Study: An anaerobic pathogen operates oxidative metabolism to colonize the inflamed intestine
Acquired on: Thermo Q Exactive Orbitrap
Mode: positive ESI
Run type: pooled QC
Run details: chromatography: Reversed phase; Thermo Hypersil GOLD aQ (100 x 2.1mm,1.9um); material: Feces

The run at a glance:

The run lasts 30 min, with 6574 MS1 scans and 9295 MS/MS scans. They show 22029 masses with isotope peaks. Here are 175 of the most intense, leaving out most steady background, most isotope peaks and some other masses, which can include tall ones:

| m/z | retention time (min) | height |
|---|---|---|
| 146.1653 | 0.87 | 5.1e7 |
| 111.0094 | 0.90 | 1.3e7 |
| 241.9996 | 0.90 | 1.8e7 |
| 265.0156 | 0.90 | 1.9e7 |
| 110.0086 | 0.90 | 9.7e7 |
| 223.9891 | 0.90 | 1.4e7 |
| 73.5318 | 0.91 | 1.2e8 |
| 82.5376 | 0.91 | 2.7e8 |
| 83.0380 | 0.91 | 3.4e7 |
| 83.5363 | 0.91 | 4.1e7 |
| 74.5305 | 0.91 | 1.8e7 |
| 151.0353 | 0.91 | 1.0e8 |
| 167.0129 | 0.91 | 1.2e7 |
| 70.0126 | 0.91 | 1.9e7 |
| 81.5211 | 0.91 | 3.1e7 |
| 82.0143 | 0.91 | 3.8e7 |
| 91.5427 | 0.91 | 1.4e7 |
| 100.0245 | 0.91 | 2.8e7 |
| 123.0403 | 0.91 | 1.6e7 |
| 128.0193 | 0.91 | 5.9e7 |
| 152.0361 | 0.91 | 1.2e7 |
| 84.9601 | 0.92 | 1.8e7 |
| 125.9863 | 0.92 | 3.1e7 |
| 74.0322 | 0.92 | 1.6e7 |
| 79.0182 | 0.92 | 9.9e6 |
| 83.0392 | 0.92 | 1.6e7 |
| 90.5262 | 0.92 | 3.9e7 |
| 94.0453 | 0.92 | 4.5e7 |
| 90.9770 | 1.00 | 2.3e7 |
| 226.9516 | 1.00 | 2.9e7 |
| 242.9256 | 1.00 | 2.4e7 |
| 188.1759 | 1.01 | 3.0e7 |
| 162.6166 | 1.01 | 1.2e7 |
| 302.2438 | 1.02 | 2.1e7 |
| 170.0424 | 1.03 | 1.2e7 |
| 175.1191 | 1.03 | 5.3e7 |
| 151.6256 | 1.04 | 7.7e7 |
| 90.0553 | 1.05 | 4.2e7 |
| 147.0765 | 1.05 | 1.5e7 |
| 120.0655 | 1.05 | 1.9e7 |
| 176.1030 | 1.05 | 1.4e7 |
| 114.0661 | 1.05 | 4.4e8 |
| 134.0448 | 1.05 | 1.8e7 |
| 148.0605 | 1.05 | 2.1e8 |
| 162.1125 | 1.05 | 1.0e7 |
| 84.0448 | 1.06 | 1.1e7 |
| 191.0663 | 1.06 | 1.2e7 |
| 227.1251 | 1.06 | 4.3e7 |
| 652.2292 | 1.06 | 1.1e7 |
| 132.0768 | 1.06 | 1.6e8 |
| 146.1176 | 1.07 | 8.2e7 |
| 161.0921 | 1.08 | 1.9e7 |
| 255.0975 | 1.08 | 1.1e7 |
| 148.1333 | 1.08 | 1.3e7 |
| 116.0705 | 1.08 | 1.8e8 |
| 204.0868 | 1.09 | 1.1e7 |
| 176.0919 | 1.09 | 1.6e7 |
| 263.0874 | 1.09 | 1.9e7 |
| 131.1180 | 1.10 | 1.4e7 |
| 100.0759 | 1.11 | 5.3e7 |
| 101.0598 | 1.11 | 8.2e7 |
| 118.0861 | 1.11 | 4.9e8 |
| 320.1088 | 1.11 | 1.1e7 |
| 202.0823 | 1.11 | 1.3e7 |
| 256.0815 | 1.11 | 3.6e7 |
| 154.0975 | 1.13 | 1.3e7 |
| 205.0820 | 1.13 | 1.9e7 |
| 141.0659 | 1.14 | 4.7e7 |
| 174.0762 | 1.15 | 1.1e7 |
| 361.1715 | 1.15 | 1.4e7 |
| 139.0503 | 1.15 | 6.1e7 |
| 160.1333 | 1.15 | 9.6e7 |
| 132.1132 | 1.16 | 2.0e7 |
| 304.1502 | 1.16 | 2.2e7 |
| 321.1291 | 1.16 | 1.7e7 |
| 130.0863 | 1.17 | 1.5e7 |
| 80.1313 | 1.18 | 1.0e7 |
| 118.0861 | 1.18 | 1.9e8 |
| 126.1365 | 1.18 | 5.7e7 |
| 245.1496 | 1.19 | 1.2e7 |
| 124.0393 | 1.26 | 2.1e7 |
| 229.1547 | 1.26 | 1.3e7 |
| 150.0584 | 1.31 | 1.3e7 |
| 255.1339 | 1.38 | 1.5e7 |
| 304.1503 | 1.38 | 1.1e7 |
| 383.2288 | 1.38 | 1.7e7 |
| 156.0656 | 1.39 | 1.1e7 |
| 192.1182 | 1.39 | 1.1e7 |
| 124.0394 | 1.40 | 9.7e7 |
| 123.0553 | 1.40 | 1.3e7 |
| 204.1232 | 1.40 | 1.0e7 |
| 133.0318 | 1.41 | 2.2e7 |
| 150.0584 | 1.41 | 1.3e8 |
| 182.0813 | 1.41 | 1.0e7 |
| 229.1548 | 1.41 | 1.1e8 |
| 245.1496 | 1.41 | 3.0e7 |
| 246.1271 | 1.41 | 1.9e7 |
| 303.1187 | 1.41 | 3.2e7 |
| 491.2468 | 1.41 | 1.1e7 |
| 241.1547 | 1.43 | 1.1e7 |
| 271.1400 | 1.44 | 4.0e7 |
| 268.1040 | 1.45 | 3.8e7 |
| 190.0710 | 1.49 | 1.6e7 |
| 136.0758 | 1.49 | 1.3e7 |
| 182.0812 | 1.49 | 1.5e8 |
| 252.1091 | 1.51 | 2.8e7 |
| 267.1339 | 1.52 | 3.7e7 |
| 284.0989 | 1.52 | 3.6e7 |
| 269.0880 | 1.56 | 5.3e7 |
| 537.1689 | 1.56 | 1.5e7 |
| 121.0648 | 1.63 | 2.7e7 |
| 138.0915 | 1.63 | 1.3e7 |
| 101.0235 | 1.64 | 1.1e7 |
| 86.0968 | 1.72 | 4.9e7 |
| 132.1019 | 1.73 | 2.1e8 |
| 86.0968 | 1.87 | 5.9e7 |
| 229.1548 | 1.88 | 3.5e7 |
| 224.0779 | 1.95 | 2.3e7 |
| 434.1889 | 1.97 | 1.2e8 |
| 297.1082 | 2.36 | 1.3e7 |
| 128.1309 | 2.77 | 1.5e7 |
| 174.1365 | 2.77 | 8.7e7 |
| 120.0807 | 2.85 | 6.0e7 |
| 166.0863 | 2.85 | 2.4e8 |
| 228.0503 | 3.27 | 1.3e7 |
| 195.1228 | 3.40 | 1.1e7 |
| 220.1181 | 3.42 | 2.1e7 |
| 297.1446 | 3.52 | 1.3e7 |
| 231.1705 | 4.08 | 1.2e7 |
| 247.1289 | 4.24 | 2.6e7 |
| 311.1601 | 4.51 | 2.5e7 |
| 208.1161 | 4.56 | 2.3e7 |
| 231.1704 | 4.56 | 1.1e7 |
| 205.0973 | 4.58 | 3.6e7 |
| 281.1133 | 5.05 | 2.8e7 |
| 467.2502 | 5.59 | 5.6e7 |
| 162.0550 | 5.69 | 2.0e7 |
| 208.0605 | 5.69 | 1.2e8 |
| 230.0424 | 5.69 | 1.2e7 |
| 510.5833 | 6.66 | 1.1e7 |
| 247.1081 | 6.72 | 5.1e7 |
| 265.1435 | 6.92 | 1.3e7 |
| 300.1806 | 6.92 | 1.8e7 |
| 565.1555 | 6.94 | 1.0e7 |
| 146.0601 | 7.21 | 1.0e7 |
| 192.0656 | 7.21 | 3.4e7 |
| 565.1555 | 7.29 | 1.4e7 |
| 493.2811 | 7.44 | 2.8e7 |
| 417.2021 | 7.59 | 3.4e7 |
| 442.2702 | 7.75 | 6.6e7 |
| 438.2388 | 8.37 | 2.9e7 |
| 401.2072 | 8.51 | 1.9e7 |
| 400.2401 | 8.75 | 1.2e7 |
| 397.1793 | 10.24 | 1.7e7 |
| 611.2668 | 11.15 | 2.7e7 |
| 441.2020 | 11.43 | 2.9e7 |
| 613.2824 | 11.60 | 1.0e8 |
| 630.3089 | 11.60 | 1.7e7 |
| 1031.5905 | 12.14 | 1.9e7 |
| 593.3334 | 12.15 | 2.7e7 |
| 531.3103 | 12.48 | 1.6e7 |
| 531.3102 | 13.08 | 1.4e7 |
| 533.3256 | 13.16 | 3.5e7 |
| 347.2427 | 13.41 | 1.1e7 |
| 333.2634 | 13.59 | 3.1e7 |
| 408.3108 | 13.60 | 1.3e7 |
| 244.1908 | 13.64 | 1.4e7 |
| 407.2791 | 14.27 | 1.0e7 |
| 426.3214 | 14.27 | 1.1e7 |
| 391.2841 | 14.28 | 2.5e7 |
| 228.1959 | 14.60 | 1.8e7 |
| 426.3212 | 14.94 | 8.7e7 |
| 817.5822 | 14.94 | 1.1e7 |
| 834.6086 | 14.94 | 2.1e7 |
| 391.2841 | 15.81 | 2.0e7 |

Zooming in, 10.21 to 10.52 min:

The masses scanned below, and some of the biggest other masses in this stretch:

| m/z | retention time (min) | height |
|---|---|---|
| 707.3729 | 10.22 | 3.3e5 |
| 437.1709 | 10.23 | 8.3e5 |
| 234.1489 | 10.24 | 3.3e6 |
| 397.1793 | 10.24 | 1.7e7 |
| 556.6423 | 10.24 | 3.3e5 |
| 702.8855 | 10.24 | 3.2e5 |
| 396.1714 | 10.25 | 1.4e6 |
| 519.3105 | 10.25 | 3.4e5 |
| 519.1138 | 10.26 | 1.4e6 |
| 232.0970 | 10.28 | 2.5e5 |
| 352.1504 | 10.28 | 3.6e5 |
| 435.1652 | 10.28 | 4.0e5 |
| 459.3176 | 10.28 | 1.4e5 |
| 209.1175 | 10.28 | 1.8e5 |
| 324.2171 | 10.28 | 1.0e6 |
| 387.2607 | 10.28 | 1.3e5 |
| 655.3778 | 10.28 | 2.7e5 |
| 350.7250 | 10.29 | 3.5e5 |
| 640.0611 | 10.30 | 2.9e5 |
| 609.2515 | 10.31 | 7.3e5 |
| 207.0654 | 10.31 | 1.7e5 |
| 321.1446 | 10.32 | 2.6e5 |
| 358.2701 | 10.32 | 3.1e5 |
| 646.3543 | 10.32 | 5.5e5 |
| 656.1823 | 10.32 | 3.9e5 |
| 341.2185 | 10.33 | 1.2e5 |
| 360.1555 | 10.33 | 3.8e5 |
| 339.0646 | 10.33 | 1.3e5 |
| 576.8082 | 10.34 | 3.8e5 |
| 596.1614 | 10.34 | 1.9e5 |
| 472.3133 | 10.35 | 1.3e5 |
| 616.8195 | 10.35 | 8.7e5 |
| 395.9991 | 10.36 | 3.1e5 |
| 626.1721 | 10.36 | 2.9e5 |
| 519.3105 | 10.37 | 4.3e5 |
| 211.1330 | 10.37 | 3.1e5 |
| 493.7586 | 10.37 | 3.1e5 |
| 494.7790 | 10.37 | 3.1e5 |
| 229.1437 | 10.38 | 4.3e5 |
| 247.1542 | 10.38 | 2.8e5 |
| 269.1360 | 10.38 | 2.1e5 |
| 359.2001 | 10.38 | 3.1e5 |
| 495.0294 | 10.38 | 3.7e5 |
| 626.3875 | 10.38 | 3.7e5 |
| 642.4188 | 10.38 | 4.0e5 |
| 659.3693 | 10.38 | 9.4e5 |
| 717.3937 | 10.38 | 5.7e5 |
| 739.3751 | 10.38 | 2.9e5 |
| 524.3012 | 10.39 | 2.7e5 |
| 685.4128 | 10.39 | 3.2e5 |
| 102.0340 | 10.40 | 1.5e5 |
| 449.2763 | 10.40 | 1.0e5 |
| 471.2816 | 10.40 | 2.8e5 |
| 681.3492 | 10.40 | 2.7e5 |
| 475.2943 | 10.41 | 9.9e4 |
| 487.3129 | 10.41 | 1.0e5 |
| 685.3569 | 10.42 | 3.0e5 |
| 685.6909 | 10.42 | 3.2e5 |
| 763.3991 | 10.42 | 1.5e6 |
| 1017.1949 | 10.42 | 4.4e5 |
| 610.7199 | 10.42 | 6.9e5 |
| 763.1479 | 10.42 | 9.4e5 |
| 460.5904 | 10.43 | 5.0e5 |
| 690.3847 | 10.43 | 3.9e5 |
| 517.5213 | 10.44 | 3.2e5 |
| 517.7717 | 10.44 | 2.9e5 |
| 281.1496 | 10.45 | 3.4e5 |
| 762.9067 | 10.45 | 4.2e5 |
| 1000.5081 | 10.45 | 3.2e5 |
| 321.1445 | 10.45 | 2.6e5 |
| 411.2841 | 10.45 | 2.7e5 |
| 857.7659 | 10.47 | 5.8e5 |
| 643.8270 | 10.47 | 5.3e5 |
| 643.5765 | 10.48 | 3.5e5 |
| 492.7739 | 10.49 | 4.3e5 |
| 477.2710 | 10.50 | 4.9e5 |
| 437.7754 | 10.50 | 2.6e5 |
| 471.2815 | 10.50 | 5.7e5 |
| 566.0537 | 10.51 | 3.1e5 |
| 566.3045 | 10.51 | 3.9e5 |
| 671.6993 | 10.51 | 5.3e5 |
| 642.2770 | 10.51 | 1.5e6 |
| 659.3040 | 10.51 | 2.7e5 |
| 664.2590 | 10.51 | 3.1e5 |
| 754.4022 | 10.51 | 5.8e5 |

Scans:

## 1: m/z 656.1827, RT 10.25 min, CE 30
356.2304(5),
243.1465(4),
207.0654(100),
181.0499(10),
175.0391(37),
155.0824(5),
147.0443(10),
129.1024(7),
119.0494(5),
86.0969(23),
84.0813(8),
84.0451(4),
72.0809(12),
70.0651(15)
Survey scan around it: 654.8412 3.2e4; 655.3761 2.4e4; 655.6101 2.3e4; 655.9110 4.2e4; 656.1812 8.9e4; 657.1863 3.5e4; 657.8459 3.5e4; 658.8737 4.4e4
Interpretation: Best ion formula, uncertain: C28H34NO17+.
Peak formulas, by exact mass: 119.0494 C8H7O+; 147.0443 C9H7O2+; 175.0391 C10H7O3+; 181.0499 C9H9O4+; 207.0654 C11H11O4+

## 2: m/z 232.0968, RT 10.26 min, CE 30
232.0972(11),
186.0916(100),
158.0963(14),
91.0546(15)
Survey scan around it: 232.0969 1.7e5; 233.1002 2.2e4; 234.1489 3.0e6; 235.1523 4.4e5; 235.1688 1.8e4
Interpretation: Likely formula C13H13NO3 ([M+H]+, ion C13H14NO3+).
Peak formulas, by exact mass: 91.0546 C7H7+; 158.0963 C11H12N+; 186.0916 C12H12NO+; 232.0972 precursor

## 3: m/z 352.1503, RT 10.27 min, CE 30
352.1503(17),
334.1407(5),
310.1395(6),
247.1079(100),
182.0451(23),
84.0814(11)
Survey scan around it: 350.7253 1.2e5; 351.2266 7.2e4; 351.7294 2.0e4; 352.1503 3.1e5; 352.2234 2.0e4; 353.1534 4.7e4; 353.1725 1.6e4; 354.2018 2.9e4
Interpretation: Likely formula C16H21N3O6 ([M+H]+, ion C16H22N3O6+). Class: Carboxylic acids and derivatives.
Peak formulas, by exact mass: 84.0814 C5H10N+; 182.0451 C8H8NO4+; 247.1079 C13H15N2O3+; 310.1395 C14H20N3O5+; 334.1407 C16H20N3O5+; 352.1503 precursor

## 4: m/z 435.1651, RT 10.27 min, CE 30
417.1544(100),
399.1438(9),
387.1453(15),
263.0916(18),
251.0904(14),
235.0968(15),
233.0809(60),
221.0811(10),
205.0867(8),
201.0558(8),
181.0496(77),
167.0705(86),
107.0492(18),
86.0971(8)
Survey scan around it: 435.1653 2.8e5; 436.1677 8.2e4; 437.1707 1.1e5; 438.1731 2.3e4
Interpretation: Likely formula C22H26O9 ([M+H]+, ion C22H27O9+). Class: Furanoid lignans.
Ranked candidates for C22H26O9 [M+H]+: Ciwujiatone, COc1cc(C(=O)C2COC(c3cc(OC)c(O)c(OC)c3)C2CO)cc(OC)c1O 0.45; COc1cc(C2OCC3C2COC3(O)c2cc(OC)c(O)c(OC)c2)cc(OC)c1O (in silico) 0.03; none of these 0.52
Peak formulas, by exact mass: 107.0492 C7H7O+; 167.0705 C9H11O3+; 181.0496 C9H9O4+; 205.0867 C12H13O3+; 221.0811 C12H13O4+; 233.0809 C13H13O4+; 235.0968 C13H15O4+; 263.0916 C14H15O5+; 387.1453 C21H23O7+; 399.1438 C22H23O7+; 417.1544 C22H25O8+

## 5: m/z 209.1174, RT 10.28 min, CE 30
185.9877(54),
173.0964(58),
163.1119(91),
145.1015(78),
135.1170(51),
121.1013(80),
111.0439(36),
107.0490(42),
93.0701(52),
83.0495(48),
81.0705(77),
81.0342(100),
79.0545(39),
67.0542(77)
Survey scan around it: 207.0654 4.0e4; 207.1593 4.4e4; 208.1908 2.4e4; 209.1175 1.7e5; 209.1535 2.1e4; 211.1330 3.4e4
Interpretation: Ion formula C12H17O3+; adduct and structure open.
Peak formulas, by exact mass: 67.0542 C5H7+; 79.0545 C6H7+; 81.0342 C5H5O+; 81.0705 C6H9+; 83.0495 C5H7O+; 93.0701 C7H9+; 107.0490 C7H7O+; 111.0439 C6H7O2+; 121.1013 C9H13+; 135.1170 C10H15+; 145.1015 C11H13+; 163.1119 C11H15O+; 173.0964 C12H13O+

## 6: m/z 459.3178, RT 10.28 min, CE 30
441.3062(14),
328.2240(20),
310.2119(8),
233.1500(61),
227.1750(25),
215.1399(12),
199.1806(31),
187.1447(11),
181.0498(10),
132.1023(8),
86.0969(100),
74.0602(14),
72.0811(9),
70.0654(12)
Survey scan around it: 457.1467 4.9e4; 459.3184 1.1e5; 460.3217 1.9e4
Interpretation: Likely formula C22H42N4O6 ([M+H]+, ion C22H43N4O6+). Class: Polypeptides.
Peak formulas, by exact mass: 70.0654 C4H8N+; 72.0811 C4H10N+; 74.0602 C3H8NO+; 86.0969 C5H12N+; 132.1023 C6H14NO2+; 181.0498 C9H9O4+; 187.1447 C9H19N2O2+; 199.1806 C11H23N2O+; 215.1399 C10H19N2O3+; 227.1750 C12H23N2O2+; 233.1500 C10H21N2O4+; 310.2119 C16H28N3O3+; 328.2240 C16H30N3O4+; 441.3062 C22H41N4O5+

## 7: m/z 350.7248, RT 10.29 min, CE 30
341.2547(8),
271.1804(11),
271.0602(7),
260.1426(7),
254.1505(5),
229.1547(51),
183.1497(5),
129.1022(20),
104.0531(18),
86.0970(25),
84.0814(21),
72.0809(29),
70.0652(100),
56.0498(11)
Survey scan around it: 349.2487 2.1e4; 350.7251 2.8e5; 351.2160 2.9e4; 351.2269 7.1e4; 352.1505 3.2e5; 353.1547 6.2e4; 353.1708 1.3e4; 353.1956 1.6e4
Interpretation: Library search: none. No formula scored well. Small ions: 129.1022 C6H13N2O+, 86.0970 C5H12N+, 72.0809 C4H10N+, 70.0652 C4H8N+, 56.0498 C3H6N+. Commonly read as 86.0970 (leucine or isoleucine immonium), 70.0652 (proline immonium), though other structures fit.

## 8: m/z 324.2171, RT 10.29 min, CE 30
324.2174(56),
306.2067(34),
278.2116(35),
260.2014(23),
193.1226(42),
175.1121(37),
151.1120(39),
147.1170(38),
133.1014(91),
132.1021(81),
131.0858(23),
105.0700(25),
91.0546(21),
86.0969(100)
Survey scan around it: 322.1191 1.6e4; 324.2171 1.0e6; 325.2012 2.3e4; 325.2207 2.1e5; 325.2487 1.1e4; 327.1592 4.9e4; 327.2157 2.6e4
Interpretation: Neutral formula C18H29NO4 ([M+H]+); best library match JA-L-Ile, SMILES CCC=CCC1C(=O)CCC1CC(=O)NC(C(=O)O)C(C)CC. Isomers are not excluded. Class: Organic acids and derivatives / Carboxylic acids and derivatives.
Peak formulas, by exact mass: 86.0969 C5H12N+; 91.0546 C7H7+; 105.0700 C8H9+; 131.0858 C10H11+; 132.1021 C6H14NO2+; 133.1014 C10H13+; 147.1170 C11H15+; 151.1120 C10H15O+; 175.1121 C12H15O+; 193.1226 C12H17O2+; 260.2014 C17H26NO+; 278.2116 C17H28NO2+; 306.2067 C18H28NO3+; 324.2174 precursor

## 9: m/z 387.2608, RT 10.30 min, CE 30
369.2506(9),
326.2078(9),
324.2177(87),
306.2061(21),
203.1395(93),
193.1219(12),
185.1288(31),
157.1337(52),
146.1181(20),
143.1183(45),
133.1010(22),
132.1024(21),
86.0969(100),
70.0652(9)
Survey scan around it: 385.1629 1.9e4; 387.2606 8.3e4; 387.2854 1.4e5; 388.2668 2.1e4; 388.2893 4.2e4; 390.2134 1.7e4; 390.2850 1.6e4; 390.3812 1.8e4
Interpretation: Likely formula C18H34N4O5 ([M+H]+, ion C18H35N4O5+). Class: Polypeptides.
Peak formulas, by exact mass: 70.0652 C4H8N+; 86.0969 C5H12N+; 132.1024 C6H14NO2+; 133.1010 C10H13+; 143.1183 C7H15N2O+; 146.1181 C7H16NO2+; 157.1337 C8H17N2O+; 185.1288 C9H17N2O2+; 193.1219 C12H17O2+; 203.1395 C9H19N2O3+; 326.2078 C16H28N3O4+; 369.2506 C18H33N4O4+

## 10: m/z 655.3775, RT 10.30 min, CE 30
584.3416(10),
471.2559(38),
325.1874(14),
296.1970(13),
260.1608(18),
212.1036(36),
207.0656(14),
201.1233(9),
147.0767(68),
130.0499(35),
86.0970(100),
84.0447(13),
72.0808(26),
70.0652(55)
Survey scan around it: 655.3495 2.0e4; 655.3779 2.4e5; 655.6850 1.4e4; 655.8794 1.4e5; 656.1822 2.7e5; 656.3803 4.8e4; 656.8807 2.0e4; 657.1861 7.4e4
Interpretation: Likely formula C29H50N8O9 ([M+H]+, ion C29H51N8O9+). Class: Polypeptides.
Peak formulas, by exact mass: 70.0652 C4H8N+; 72.0808 C4H10N+; 84.0447 C4H6NO+; 86.0970 C5H12N+; 130.0499 C5H8NO3+; 147.0767 C5H11N2O3+; 201.1233 C9H17N2O3+; 207.0656 C11H11O4+; 212.1036 C9H14N3O3+; 260.1608 C11H22N3O4+; 296.1970 C15H26N3O3+; 325.1874 C15H25N4O4+; 471.2559 C20H35N6O7+; 584.3416 C26H46N7O8+

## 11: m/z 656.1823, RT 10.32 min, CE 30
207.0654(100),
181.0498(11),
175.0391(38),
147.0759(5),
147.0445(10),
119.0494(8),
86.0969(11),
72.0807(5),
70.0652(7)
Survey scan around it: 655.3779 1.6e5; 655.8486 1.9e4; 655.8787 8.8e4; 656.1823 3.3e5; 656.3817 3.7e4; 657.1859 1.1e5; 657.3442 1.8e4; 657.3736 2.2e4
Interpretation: Likely formula C28H30O17 ([M+NH4]+, ion C28H34NO17+). Class: Organooxygen compounds.
Peak formulas, by exact mass: 119.0494 C8H7O+; 147.0445 C9H7O2+; 175.0391 C10H7O3+; 181.0498 C9H9O4+; 207.0654 C11H11O4+

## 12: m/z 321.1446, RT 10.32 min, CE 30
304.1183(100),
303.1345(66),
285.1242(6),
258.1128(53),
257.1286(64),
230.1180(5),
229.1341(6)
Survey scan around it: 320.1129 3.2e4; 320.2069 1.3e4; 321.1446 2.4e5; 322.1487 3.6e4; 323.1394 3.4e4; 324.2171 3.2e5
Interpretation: Ion formula C16H21N2O5+; adduct and structure open.
Peak formulas, by exact mass: 229.1341 C14H17N2O+; 230.1180 C14H16NO2+; 257.1286 C15H17N2O2+; 258.1128 C15H16NO3+; 285.1242 C16H17N2O3+; 303.1345 C16H19N2O4+; 304.1183 C16H18NO5+

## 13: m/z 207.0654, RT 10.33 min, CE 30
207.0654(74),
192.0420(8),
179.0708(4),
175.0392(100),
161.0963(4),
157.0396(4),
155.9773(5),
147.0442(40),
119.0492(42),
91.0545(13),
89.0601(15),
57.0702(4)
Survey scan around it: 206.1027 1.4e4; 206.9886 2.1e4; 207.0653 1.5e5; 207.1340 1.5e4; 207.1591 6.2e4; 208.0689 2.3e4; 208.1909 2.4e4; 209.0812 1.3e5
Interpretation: Ion formula C11H11O4+; adduct and structure open. Class: Cinnamic acids and derivatives.
Peak formulas, by exact mass: 91.0545 C7H7+; 119.0492 C8H7O+; 147.0442 C9H7O2+; 175.0392 C10H7O3+; 179.0708 C10H11O3+; 207.0654 precursor

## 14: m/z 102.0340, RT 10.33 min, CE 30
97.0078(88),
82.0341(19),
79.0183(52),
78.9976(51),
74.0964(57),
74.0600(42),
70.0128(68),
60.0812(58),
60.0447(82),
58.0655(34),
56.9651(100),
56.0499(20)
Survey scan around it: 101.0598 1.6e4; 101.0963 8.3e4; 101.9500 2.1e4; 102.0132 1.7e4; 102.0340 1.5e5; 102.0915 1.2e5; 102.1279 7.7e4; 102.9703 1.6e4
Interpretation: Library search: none. No formula scored well. The spectrum may be mixed.

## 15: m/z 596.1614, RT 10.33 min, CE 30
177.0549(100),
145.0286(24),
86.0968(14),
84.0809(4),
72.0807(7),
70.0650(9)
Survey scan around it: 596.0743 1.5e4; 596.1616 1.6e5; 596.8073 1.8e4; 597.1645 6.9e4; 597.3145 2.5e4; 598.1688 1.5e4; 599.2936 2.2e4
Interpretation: Ion formula C26H30NO15+; adduct and structure open.
Peak formulas, by exact mass: 145.0286 C9H5O2+; 177.0549 C10H9O3+

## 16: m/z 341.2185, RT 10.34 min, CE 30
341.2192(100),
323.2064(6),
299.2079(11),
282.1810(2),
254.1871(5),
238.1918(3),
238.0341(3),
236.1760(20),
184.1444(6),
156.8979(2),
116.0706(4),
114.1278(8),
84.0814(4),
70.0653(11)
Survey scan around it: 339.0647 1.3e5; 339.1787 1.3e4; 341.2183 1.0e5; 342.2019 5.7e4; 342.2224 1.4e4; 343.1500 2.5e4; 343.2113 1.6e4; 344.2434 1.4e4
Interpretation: Ion formula C16H29N4O4+; adduct and structure open. Class: Carboxylic acids and derivatives.
Peak formulas, by exact mass: 70.0653 C4H8N+; 84.0814 C5H10N+; 114.1278 C7H16N+; 116.0706 C5H10NO2+; 184.1444 C9H18N3O+; 236.1760 C13H22N3O+; 238.1918 C13H24N3O+; 254.1871 C13H24N3O2+; 282.1810 C14H24N3O3+; 299.2079 C14H27N4O3+; 341.2192 precursor

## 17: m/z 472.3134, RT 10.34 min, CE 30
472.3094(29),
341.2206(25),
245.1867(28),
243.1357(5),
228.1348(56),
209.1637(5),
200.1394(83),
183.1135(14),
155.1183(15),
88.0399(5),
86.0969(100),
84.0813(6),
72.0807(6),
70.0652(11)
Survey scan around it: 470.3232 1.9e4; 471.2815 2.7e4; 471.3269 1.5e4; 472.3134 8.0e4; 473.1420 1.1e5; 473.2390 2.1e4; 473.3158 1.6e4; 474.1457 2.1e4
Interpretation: Likely formula C22H41N5O6 ([M+H]+, ion C22H42N5O6+).
Peak formulas, by exact mass: 70.0652 C4H8N+; 72.0807 C4H10N+; 84.0813 C5H10N+; 86.0969 C5H12N+; 88.0399 C3H6NO2+; 155.1183 C8H15N2O+; 183.1135 C9H15N2O2+; 200.1394 C9H18N3O2+; 228.1348 C10H18N3O3+; 245.1867 C12H25N2O3+; 472.3094 precursor

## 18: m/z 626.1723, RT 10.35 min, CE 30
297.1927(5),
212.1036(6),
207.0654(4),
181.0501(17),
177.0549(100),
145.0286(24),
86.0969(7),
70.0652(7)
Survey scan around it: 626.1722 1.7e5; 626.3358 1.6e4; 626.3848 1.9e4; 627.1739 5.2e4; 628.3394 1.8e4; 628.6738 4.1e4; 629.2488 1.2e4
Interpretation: Likely formula C27H28O16 ([M+NH4]+, ion C27H32NO16+).
Peak formulas, by exact mass: 145.0286 C9H5O2+; 177.0549 C10H9O3+; 181.0501 C9H9O4+; 207.0654 C11H11O4+

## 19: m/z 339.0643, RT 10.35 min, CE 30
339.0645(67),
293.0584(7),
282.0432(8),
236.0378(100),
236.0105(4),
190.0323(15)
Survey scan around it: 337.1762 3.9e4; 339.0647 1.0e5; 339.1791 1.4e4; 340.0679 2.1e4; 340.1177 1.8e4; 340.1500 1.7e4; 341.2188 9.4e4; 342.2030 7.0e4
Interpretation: Likely formula C14H14N2O6S ([M+H]+, ion C14H15N2O6S+). Class: Carboxylic acids and derivatives.
Peak formulas, by exact mass: 190.0323 C10H8NOS+; 236.0378 C11H10NO3S+; 282.0432 C12H12NO5S+; 293.0584 C13H13N2O4S+; 339.0645 precursor

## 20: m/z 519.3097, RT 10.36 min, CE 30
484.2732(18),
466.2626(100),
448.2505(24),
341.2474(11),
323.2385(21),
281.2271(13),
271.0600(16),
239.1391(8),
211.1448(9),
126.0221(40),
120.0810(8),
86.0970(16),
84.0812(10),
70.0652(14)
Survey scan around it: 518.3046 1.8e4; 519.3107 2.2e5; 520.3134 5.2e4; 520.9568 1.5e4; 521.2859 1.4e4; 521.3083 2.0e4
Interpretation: Likely formula C25H43NO7S ([M+NH4]+, ion C25H47N2O7S+). Class: Steroids and steroid derivatives.
Ranked candidates for C25H43NO7S [M+NH4]+: CC(CC(=O)NCCS(=O)(=O)O)C1CCC2C3C(O)C(O)C4CC(O)CCC4(C)C3CCC12C (in silico) 0.15; CC(CC(=O)NCCS(=O)(=O)O)C1CCC2C3C(O)CC4CC(O)CCC4(C)C3CC(O)C12C 0.05; none of these 0.80
Peak formulas, by exact mass: 70.0652 C4H8N+; 84.0812 C5H10N+; 86.0970 C5H12N+; 120.0810 C8H10N+; 126.0221 C2H8NO3S+; 211.1448 C11H19N2O2+; 239.1391 C12H19N2O3+; 281.2271 C21H29+; 341.2474 C23H33O2+; 466.2626 C25H40NO5S+; 484.2732 C25H42NO6S+

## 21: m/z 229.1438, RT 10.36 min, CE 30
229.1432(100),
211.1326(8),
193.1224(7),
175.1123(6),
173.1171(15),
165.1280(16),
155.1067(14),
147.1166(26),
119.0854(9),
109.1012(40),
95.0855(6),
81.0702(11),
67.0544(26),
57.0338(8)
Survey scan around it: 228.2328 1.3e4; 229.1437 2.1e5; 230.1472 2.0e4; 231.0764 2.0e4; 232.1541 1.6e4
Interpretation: Precursor ion composition C12H21O4+; no structure assigned.
Peak formulas, by exact mass: 57.0338 C3H5O+; 67.0544 C5H7+; 81.0702 C6H9+; 95.0855 C7H11+; 109.1012 C8H13+; 119.0854 C9H11+; 147.1166 C11H15+; 155.1067 C9H15O2+; 165.1280 C11H17O+; 173.1171 C9H17O3+; 175.1123 C12H15O+; 193.1224 C12H17O2+; 211.1326 C12H19O3+; 229.1432 precursor

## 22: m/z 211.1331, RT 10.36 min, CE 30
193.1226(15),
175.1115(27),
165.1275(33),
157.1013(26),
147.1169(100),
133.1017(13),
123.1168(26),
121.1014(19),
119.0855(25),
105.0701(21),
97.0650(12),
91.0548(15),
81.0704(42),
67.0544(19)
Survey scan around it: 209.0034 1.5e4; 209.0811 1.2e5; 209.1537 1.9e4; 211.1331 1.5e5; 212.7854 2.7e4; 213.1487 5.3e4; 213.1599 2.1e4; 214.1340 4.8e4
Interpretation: Elutes with scan 21, which has this ion among its fragments, so it may be a piece broken off in the ion source. Going by this scan only: Ion formula C12H19O3+; adduct and structure open.
Peak formulas, by exact mass: 67.0544 C5H7+; 81.0704 C6H9+; 91.0548 C7H7+; 97.0650 C6H9O+; 105.0701 C8H9+; 119.0855 C9H11+; 121.1014 C9H13+; 123.1168 C9H15+; 133.1017 C10H13+; 147.1169 C11H15+; 157.1013 C12H13+; 165.1275 C11H17O+; 175.1115 C12H15O+; 193.1226 C12H17O2+

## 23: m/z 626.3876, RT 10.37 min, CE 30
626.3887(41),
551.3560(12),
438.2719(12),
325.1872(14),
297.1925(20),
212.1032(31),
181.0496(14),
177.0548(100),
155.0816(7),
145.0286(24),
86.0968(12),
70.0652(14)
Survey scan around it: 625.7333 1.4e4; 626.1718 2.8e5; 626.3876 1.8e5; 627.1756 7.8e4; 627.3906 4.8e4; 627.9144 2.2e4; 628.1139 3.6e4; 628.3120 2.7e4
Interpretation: Likely formula C29H51N7O8 ([M+H]+, ion C29H52N7O8+). Class: Polypeptides.
Peak formulas, by exact mass: 70.0652 C4H8N+; 86.0968 C5H12N+; 145.0286 C9H5O2+; 155.0816 C7H11N2O2+; 177.0548 C10H9O3+; 181.0496 C9H9O4+; 212.1032 C9H14N3O3+; 297.1925 C14H25N4O3+; 325.1872 C15H25N4O4+; 438.2719 C21H36N5O5+; 551.3560 C27H47N6O6+; 626.3887 precursor

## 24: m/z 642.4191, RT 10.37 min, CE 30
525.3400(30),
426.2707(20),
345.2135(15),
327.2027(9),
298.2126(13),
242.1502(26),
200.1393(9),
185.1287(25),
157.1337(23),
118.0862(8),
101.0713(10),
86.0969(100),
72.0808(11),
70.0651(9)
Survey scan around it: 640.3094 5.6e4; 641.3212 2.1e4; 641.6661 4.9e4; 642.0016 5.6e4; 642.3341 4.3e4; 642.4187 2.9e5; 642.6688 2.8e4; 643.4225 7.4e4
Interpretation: Likely formula C30H55N7O8 ([M+H]+, ion C30H56N7O8+). Class: Carboxylic acids and derivatives.
Peak formulas, by exact mass: 70.0651 C4H8N+; 72.0808 C4H10N+; 86.0969 C5H12N+; 101.0713 C4H9N2O+; 118.0862 C5H12NO2+; 157.1337 C8H17N2O+; 185.1287 C9H17N2O2+; 200.1393 C9H18N3O2+; 242.1502 C11H20N3O3+; 298.2126 C15H28N3O3+; 345.2135 C15H29N4O5+; 426.2707 C20H36N5O5+; 525.3400 C25H45N6O6+

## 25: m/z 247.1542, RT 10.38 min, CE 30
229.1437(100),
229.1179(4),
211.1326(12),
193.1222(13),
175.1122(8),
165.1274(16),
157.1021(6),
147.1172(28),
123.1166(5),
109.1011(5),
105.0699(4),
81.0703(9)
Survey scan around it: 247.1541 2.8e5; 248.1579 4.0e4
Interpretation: Likely formula C12H22O5 ([M+H]+, ion C12H23O5+).
Peak formulas, by exact mass: 81.0703 C6H9+; 105.0699 C8H9+; 109.1011 C8H13+; 123.1166 C9H15+; 147.1172 C11H15+; 157.1021 C12H13+; 165.1274 C11H17O+; 175.1122 C12H15O+; 193.1222 C12H17O2+; 211.1326 C12H19O3+; 229.1437 C12H21O4+

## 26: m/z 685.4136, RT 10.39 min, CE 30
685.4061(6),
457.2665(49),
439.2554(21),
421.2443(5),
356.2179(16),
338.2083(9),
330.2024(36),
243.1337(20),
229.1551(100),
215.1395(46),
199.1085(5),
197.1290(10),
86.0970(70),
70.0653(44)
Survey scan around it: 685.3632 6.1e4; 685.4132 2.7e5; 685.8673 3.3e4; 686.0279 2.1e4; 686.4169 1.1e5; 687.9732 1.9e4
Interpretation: Likely formula C32H56N6O10 ([M+H]+, ion C32H57N6O10+).
Peak formulas, by exact mass: 70.0653 C4H8N+; 86.0970 C5H12N+; 197.1290 C10H17N2O2+; 199.1085 C9H15N2O3+; 215.1395 C10H19N2O3+; 229.1551 C11H21N2O3+; 243.1337 C11H19N2O4+; 330.2024 C15H28N3O5+; 338.2083 C17H28N3O4+; 356.2179 C17H30N3O5+; 457.2665 C21H37N4O7+; 685.4061 precursor

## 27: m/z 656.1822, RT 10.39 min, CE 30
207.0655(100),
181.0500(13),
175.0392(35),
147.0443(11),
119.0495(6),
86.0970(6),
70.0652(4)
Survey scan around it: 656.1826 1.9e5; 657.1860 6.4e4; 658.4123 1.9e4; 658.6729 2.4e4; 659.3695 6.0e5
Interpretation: Ion formula C28H34NO17+; adduct and structure open. Class: Organooxygen compounds.
Peak formulas, by exact mass: 119.0495 C8H7O+; 147.0443 C9H7O2+; 175.0392 C10H7O3+; 181.0500 C9H9O4+; 207.0655 C11H11O4+

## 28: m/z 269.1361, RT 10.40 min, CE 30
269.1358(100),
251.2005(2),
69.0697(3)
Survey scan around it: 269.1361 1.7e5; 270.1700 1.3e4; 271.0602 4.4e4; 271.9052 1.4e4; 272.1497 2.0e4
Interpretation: Appears at about the same time as scan 25, and the two masses fit one molecule, C12H22O5, as [M+H]+ there and [M+Na]+ here. So this ion is probably C12H22NaO5+.
Peak formulas, by exact mass: 69.0697 C5H9+; 269.1358 precursor

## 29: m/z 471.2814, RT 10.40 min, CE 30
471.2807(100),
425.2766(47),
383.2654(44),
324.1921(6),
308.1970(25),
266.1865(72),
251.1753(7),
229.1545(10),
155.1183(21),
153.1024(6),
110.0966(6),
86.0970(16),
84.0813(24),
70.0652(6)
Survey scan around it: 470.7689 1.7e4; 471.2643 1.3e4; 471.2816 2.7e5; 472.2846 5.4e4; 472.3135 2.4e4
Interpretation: Best ion formula, uncertain: C22H39N4O7+.
Peak formulas, by exact mass: 70.0652 C4H8N+; 84.0813 C5H10N+; 86.0970 C5H12N+; 110.0966 C7H12N+; 153.1024 C8H13N2O+; 155.1183 C8H15N2O+; 229.1545 C11H21N2O3+; 251.1753 C14H23N2O2+; 266.1865 C14H24N3O2+; 308.1970 C16H26N3O3+; 324.1921 C16H26N3O4+; 383.2654 C19H35N4O4+; 425.2766 C21H37N4O5+; 471.2807 precursor

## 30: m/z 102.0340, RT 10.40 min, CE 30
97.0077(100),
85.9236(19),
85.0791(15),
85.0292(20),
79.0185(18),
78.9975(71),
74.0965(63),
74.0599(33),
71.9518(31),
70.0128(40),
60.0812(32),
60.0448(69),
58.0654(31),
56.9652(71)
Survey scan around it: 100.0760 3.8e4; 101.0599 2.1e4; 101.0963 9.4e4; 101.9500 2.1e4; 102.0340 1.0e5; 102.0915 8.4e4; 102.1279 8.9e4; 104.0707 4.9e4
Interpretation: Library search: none. No formula scored well. The spectrum may be mixed.

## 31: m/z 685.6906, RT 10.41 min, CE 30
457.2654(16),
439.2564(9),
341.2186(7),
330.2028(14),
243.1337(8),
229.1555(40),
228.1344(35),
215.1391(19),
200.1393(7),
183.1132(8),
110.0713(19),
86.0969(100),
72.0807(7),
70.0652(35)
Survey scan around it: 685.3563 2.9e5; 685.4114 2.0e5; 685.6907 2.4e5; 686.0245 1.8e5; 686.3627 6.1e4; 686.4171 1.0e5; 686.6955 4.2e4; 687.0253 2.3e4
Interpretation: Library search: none. No formula scored well. Small ions: 110.0713 C5H8N3+, 86.0969 C5H12N+, 72.0807 C4H10N+, 70.0652 C4H8N+. Commonly read as 110.0713 (histidine immonium), 86.0969 (leucine or isoleucine immonium), 70.0652 (proline immonium), though other structures fit. The spectrum may be mixed.

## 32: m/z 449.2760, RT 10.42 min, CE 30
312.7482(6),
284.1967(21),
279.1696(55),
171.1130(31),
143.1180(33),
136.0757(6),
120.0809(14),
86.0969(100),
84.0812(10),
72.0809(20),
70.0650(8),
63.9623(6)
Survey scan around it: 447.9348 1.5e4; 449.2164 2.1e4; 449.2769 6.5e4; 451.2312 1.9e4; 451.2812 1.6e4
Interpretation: Likely formula C23H36N4O5 ([M+H]+, ion C23H37N4O5+). Class: Polypeptides.
Peak formulas, by exact mass: 70.0650 C4H8N+; 72.0809 C4H10N+; 84.0812 C5H10N+; 86.0969 C5H12N+; 120.0809 C8H10N+; 136.0757 C8H10NO+; 143.1180 C7H15N2O+; 171.1130 C8H15N2O2+; 284.1967 C14H26N3O3+

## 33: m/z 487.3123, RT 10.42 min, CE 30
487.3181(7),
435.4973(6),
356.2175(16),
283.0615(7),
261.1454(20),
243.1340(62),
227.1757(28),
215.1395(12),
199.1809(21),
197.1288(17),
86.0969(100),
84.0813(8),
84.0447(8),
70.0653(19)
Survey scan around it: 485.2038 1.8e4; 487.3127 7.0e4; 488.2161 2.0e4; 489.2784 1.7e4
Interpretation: Likely formula C23H42N4O7 ([M+H]+, ion C23H43N4O7+).
Peak formulas, by exact mass: 70.0653 C4H8N+; 84.0447 C4H6NO+; 84.0813 C5H10N+; 86.0969 C5H12N+; 197.1288 C10H17N2O2+; 199.1809 C11H23N2O+; 215.1395 C10H19N2O3+; 227.1757 C12H23N2O2+; 243.1340 C11H19N2O4+; 261.1454 C11H21N2O5+; 356.2175 C17H30N3O5+; 487.3181 precursor

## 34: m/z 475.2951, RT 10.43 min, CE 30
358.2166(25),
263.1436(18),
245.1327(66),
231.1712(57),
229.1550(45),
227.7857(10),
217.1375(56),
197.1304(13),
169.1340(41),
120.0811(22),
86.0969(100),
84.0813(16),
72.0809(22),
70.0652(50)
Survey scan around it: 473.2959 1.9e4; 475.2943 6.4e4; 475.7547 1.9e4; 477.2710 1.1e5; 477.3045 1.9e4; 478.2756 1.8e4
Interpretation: Likely formula C22H42N4O5S ([M+H]+, ion C22H43N4O5S+).
Peak formulas, by exact mass: 70.0652 C4H8N+; 72.0809 C4H10N+; 84.0813 C5H10N+; 86.0969 C5H12N+; 120.0811 C8H10N+; 169.1340 C9H17N2O+; 217.1375 C10H21N2OS+; 229.1550 C11H21N2O3+; 231.1712 C11H23N2O3+; 263.1436 C11H23N2O3S+; 358.2166 C17H32N3O3S+

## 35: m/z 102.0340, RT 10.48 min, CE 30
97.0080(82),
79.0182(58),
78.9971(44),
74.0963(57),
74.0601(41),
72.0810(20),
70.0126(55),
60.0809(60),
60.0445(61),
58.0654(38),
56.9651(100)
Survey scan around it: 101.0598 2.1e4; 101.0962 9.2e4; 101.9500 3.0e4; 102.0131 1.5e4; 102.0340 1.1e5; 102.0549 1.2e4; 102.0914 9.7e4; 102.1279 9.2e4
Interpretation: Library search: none. No formula scored well. The spectrum may be mixed.

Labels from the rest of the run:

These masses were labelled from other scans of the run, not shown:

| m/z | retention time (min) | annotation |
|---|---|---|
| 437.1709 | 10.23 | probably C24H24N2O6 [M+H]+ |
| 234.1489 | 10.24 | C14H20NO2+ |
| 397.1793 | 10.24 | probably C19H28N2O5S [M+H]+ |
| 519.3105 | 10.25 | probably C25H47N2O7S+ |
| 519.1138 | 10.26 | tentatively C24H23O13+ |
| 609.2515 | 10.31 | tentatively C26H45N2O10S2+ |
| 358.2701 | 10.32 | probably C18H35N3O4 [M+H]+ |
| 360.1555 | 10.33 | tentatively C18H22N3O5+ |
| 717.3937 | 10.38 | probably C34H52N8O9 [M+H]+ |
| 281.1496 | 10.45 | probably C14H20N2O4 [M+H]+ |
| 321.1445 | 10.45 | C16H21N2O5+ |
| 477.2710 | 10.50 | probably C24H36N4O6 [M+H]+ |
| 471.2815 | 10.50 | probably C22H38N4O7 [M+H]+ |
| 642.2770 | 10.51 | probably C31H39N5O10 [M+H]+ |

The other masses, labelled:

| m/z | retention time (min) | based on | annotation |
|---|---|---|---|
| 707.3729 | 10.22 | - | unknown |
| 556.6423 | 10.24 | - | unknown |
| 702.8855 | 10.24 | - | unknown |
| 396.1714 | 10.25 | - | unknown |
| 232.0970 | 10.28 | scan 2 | probably C13H13NO3 [M+H]+ |
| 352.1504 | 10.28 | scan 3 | probably C16H21N3O6 [M+H]+ |
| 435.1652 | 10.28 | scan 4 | probably C22H26O9 [M+H]+ |
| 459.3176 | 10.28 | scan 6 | probably C22H42N4O6 [M+H]+ |
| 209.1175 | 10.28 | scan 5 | C12H17O3+ |
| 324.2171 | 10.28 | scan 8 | putatively JA-L-Ile or an isomer, C18H29NO4 [M+H]+ |
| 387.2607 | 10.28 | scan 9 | probably C18H34N4O5 [M+H]+ |
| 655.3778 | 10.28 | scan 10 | probably C29H50N8O9 [M+H]+ |
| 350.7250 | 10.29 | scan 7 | unknown |
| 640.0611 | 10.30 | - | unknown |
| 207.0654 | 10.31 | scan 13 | C11H11O4+ |
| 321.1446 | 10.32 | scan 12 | C16H21N2O5+ |
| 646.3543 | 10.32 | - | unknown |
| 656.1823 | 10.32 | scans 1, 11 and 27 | probably C28H30O17 [M+NH4]+ |
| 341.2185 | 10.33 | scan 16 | C16H29N4O4+ |
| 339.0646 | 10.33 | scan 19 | probably C14H14N2O6S [M+H]+ |
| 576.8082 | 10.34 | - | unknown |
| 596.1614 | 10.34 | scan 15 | C26H30NO15+ |
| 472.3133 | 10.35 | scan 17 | probably C22H41N5O6 [M+H]+ |
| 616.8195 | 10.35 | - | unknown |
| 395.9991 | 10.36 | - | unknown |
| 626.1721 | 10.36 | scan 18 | probably C27H28O16 [M+NH4]+ |
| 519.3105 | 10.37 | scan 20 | probably C25H43NO7S [M+NH4]+ |
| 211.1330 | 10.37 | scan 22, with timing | probably [M+H-2H2O]+ of the molecule that gives 247.1542 (C12H22O5) |
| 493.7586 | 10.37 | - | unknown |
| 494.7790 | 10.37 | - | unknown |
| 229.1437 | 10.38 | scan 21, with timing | probably [M+H-H2O]+ of the molecule that gives 247.1542 (C12H22O5) |
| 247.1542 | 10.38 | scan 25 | probably C12H22O5 [M+H]+ |
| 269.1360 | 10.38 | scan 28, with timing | probably [M+Na]+ of the molecule that gives 247.1542 (C12H22O5) |
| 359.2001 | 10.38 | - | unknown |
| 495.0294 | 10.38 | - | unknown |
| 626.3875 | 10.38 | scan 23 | probably C29H51N7O8 [M+H]+ |
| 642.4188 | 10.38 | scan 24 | probably C30H55N7O8 [M+H]+ |
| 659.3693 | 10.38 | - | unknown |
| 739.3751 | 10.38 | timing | probably [M+Na]+ of the molecule that gives 717.3937 (C34H52N8O9) |
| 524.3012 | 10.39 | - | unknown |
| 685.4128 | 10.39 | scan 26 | probably C32H56N6O10 [M+H]+ |
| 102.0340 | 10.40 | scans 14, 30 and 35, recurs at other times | unknown (perhaps background, or a peak's tail) |
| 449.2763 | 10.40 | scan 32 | probably C23H36N4O5 [M+H]+ |
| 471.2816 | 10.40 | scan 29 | tentatively C22H39N4O7+ |
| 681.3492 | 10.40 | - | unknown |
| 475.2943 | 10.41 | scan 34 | probably C22H42N4O5S [M+H]+ |
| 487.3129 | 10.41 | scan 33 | probably C23H42N4O7 [M+H]+ |
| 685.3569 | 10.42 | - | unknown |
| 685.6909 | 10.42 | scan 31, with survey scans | probably an isotope peak of 685.3569 |
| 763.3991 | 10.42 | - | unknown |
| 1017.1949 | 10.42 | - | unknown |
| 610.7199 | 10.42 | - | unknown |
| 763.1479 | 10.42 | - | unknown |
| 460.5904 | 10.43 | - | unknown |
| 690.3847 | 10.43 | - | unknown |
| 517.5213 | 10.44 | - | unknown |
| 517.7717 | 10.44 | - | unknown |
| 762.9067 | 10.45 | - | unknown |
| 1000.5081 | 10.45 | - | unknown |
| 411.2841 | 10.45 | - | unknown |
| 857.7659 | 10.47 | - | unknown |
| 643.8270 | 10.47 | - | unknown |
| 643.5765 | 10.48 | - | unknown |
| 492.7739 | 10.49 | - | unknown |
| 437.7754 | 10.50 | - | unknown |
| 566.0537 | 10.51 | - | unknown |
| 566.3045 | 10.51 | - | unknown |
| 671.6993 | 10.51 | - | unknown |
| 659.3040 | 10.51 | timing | probably [M+NH4]+ of the molecule that gives 642.2770 (C31H39N5O10) |
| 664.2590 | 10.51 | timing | probably [M+Na]+ of the molecule that gives 642.2770 (C31H39N5O10) |
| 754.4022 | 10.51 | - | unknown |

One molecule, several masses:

- At 10.38 min, 4 masses probably come from one molecule, C12H22O5: 247.1542 [M+H]+, 269.1360 [M+Na]+, 229.1437 [M+H-H2O]+ and 211.1330 [M+H-2H2O]+.
- At 10.38 min, 2 masses probably come from one molecule, C34H52N8O9: 717.3937 [M+H]+ and 739.3751 [M+Na]+.
- At 10.51 min, 3 masses probably come from one molecule, C31H39N5O10: 642.2770 [M+H]+, 664.2590 [M+Na]+ and 659.3040 [M+NH4]+.